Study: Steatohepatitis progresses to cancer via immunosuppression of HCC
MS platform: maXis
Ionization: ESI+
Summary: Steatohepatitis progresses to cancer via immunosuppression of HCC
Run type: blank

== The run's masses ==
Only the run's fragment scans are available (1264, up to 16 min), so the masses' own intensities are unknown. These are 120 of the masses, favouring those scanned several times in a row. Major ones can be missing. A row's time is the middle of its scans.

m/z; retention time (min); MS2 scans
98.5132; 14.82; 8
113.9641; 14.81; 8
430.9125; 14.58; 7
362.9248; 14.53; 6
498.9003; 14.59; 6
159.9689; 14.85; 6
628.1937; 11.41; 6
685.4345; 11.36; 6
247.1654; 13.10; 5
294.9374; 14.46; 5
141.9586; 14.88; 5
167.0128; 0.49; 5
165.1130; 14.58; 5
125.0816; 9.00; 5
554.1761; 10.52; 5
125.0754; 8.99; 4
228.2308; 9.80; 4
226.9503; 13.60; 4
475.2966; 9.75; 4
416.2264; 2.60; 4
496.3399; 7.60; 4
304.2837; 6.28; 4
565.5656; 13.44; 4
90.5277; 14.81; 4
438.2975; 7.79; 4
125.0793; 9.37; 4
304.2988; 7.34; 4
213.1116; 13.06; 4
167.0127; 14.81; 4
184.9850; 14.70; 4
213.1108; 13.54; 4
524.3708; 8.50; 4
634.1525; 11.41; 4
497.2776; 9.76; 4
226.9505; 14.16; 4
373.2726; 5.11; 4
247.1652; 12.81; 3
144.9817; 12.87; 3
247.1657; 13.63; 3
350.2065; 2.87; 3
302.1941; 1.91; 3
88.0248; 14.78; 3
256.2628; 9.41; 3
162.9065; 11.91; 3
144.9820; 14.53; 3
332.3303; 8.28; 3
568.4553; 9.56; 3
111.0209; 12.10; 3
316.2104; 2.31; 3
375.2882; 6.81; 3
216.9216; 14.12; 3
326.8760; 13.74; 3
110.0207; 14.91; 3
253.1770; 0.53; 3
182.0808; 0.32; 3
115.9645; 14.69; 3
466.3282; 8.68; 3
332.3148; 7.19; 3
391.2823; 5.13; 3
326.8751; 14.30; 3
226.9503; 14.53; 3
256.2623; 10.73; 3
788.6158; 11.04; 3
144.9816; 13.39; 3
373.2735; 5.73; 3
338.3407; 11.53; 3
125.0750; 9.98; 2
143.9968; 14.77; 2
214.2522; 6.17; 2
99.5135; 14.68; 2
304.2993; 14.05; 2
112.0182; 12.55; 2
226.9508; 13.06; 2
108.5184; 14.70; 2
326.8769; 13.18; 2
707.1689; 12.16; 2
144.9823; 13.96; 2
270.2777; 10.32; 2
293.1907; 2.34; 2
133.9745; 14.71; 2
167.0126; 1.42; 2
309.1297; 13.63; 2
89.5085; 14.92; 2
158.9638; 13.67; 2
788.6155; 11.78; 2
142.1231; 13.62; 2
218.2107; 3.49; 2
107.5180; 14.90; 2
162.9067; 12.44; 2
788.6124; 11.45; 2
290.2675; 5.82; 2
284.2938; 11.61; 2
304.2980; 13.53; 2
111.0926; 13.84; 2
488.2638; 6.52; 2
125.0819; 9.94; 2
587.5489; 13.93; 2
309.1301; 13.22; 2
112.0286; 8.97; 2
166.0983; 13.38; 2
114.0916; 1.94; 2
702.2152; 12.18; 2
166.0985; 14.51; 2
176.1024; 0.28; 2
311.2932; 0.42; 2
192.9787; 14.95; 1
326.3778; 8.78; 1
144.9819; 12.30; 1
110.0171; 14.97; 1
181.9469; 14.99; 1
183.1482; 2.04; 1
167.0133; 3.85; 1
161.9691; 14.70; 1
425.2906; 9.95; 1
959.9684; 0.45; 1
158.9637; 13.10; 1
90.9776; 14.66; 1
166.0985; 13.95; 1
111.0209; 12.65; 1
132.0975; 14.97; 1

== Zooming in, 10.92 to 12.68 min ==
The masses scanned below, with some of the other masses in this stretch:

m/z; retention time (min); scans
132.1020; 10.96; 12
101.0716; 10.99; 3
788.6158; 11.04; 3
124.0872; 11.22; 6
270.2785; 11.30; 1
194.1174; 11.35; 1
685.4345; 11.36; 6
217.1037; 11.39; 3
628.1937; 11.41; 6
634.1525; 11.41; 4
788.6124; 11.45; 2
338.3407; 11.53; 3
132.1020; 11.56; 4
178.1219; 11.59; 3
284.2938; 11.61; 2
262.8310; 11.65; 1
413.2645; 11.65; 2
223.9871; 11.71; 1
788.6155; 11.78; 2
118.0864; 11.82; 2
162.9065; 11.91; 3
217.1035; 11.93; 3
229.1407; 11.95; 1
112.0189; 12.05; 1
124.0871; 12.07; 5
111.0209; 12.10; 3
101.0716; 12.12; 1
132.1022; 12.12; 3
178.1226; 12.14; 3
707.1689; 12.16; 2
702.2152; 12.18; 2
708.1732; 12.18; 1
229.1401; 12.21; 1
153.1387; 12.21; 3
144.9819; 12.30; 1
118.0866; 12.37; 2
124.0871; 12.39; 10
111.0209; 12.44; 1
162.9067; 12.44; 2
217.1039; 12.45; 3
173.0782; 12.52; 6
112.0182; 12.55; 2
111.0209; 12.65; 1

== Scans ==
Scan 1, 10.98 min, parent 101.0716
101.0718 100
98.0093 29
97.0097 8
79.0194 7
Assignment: Tentative composition C4H9N2O+. A better scan would help confirm this.

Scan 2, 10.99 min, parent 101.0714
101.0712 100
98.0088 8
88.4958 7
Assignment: Tentative composition C4H9N2O+. A better scan would help confirm this.

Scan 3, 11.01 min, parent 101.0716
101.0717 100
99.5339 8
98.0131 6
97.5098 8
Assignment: Tentative composition C4H9N2O+. A better scan would help confirm this.

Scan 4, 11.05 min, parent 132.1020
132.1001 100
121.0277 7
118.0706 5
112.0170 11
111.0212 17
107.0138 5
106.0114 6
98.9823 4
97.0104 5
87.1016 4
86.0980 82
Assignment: Low-mass fragments fit 86.0980 C5H12N+. Possible markers: 86.0980 (leucine or isoleucine immonium). Formula candidates: C6H14NO2+ 0.14.

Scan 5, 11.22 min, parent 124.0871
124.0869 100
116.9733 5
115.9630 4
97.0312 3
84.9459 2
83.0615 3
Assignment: Composition C6H10N3+; not identified further. A better scan would help confirm this.

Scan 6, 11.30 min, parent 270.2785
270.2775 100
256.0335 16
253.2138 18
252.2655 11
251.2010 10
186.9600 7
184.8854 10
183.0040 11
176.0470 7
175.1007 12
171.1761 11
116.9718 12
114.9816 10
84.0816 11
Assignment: Tentative composition C17H36NO+. A better scan would help confirm this.

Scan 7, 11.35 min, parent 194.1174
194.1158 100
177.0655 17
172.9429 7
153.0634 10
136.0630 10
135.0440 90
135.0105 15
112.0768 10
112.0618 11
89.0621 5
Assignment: C11H16NO2+; most likely C11H15NO2 as [M+H]+. No structure assigned.
Annotated peaks: 112.0768 C6H10NO+ loss of C5H6O | 135.0440 C8H7O2+ loss of C3H9N | 194.1158 C11H16NO2+ (precursor)
Possible structures for C11H15NO2 [M+H]+ (probability): 1,3-Benzodioxolylbutanamine, CCC(N)Cc1ccc2c(c1)OCO2 (0.04) | N-(1,3-benzodioxol-5-ylmethyl)propan-2-amine, CC(C)NCc1ccc2c(c1)OCO2 (0.04) | N-ethyl-2-methoxy-N-methylbenzamide, CCN(C)C(=O)c1ccccc1OC (0.03) | other (0.89)

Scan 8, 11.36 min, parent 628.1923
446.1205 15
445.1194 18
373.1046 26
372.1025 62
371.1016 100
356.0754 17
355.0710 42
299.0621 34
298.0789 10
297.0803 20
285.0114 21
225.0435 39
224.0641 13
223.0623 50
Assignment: Likely siloxane background ion.

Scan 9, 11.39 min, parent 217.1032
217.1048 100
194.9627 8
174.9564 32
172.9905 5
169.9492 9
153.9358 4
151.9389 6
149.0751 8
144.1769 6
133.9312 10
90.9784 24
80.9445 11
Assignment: Likely inorganic or metal-containing ion. A better scan would help confirm this.

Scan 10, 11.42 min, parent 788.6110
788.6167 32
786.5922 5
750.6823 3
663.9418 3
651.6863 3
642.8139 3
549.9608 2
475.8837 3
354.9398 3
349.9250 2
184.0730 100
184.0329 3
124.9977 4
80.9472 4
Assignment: C44H87NO8P+; most likely C44H86NO8P as [M+H]+. No structure assigned. Likely class: Glycerophospholipids. A better scan would help confirm this.
Annotated peaks: 184.0730 C5H15NO4P+ | 788.6167 C44H87NO8P+ (precursor)

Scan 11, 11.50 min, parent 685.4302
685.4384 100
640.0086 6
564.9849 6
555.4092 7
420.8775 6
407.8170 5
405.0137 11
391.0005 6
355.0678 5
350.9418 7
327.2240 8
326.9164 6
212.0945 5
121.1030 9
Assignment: Tentative composition C42H63NaO4P+. This ion alone may not settle the call.

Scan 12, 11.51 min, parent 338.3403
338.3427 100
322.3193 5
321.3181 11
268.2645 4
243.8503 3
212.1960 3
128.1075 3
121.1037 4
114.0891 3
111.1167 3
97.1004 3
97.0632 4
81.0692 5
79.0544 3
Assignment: Tentative composition C22H44NO+.
Annotated peaks: 79.0544 C6H7+ | 81.0692 C6H9+ | 97.0632 C6H9O+ | 97.1004 C7H13+ | 111.1167 C8H15+ | 128.1075 C7H14NO+ | 268.2645 C17H34NO+ loss of C5H10 | 321.3181 C22H41O+ loss of NH3 | 338.3427 C22H44NO+ (precursor)

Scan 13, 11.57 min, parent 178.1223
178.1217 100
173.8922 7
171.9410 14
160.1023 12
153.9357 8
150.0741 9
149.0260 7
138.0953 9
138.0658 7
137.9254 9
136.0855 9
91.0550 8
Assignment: Composition C11H16NO+; not identified further. A better scan would help confirm this.

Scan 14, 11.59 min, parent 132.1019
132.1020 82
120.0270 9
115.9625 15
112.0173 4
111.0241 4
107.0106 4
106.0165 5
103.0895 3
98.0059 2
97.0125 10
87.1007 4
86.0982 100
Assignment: Composition C6H14NO2+; not identified further. A better scan would help confirm this.

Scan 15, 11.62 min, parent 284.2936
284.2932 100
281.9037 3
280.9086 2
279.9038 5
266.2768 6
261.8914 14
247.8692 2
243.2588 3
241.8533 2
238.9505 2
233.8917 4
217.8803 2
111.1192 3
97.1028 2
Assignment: Tentative composition C18H38NO+.

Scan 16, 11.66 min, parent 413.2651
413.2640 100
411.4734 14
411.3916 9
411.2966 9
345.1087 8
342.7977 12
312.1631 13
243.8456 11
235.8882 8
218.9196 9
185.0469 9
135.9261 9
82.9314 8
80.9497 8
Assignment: Tentative composition C24H38NaO4+. A better scan would help confirm this.

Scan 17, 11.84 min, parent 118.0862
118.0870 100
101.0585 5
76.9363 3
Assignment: Tentative composition C5H12NO2+. A better scan would help confirm this.
Annotated peaks: 101.0585 C5H9O2+ loss of NH3 | 118.0870 C5H12NO2+ (precursor)

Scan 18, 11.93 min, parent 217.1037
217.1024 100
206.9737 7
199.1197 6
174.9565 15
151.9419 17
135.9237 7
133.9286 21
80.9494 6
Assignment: Likely inorganic or metal-containing ion. A better scan would help confirm this.

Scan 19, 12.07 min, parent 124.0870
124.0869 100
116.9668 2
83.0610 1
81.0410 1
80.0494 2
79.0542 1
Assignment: Composition C6H10N3+; not identified further.

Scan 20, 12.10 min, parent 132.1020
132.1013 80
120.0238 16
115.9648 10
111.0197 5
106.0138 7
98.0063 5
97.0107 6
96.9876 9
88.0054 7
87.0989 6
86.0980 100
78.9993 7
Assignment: C6H14NO2+; most likely C6H13NO2 as [M+H]+. No structure assigned. Likely class: Carboxylic acids and derivatives. A better scan would help confirm this.
Annotated peaks: 86.0980 C5H12N+ loss of CH2O2 | 132.1013 C6H14NO2+ (precursor)
Possible structures for C6H13NO2 [M+H]+ (probability): Leucine, CC(C)CC(N)C(=O)O (0.47) | Isoleucine, CCC(C)C(N)C(=O)O (0.06) | other (0.47)

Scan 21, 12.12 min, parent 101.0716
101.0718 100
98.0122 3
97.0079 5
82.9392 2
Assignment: Tentative composition C4H9N2O+. A better scan would help confirm this.

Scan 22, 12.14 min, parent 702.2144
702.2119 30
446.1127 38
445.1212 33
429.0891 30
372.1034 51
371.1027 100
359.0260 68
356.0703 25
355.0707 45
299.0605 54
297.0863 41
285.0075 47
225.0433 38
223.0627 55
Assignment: Likely siloxane background ion. A better scan would help confirm this.

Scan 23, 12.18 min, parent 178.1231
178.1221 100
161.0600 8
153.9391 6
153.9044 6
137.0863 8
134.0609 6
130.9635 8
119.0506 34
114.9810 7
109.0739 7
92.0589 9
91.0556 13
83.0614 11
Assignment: C11H16NO+; most likely C11H15NO as [M+H]+. No structure assigned.

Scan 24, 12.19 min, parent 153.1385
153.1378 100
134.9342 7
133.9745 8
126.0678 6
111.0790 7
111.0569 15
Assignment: Composition C9H17N2+; not identified further. A better scan would help confirm this.

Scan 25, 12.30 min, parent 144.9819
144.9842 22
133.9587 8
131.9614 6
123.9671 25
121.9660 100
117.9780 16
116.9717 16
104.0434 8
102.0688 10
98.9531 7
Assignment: Likely inorganic or metal-containing ion.

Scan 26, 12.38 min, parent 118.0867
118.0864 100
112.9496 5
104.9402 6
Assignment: Tentative composition C5H12NO2+. A better scan would help confirm this.

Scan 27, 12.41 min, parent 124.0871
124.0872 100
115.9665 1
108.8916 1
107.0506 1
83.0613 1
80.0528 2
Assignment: Composition C6H10N3+; not identified further. A better scan would help confirm this.

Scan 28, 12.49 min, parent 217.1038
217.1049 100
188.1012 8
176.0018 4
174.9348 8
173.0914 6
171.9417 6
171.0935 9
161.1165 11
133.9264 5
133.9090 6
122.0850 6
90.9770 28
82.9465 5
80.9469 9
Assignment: Likely inorganic or metal-containing ion. A better scan would help confirm this.

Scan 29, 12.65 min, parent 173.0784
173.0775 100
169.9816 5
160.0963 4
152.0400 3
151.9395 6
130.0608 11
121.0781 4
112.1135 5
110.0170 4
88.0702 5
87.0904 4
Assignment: Unassigned.

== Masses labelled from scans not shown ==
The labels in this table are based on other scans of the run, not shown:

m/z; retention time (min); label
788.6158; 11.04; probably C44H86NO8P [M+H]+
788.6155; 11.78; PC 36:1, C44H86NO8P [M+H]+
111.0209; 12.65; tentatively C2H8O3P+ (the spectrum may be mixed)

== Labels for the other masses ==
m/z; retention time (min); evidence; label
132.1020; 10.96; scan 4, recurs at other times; unknown (perhaps background, or a peak's tail)
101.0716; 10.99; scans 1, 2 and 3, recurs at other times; tentatively C4H9N2O+ (perhaps background, or a peak's tail)
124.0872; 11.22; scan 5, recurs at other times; probably C6H10N3+ (perhaps background, or a peak's tail)
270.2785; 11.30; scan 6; tentatively C17H36NO+
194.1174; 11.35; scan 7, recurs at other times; probably C11H15NO2 [M+H]+ (perhaps background, or a peak's tail)
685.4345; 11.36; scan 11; tentatively C42H63NaO4P+
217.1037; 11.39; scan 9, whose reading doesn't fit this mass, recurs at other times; unknown (perhaps background, or a peak's tail)
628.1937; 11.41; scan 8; probably a siloxane background ion
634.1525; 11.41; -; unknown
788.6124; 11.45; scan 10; probably C44H86NO8P [M+H]+
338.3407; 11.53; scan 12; tentatively C22H44NO+
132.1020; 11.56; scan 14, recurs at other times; probably C6H14NO2+ (perhaps background, or a peak's tail)
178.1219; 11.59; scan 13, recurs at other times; probably C11H16NO+ (perhaps background, or a peak's tail)
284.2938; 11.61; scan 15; tentatively C18H38NO+
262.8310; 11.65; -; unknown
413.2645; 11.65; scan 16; tentatively C24H38NaO4+
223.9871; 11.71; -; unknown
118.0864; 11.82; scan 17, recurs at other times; tentatively C5H12NO2+ (perhaps background, or a peak's tail)
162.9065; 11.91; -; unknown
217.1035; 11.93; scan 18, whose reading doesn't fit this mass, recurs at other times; unknown (perhaps background, or a peak's tail)
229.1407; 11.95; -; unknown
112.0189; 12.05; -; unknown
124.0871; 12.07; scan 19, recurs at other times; probably C6H10N3+ (perhaps background, or a peak's tail)
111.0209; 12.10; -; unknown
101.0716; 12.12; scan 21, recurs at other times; tentatively C4H9N2O+ (perhaps background, or a peak's tail)
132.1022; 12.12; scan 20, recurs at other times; probably C6H13NO2 [M+H]+ (perhaps background, or a peak's tail)
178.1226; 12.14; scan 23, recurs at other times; probably C11H15NO [M+H]+ (perhaps background, or a peak's tail)
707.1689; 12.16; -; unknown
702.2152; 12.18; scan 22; probably a siloxane background ion
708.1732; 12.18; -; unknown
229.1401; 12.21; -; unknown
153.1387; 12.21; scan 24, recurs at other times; probably C9H17N2+ (perhaps background, or a peak's tail)
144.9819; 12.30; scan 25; probably an inorganic or metal-containing ion
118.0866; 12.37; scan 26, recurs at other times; tentatively C5H12NO2+ (perhaps background, or a peak's tail)
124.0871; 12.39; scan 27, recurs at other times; probably C6H10N3+ (perhaps background, or a peak's tail)
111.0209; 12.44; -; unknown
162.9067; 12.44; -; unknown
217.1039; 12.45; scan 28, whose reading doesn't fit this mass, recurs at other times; unknown (perhaps background, or a peak's tail)
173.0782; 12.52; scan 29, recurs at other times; unknown (perhaps background, or a peak's tail)
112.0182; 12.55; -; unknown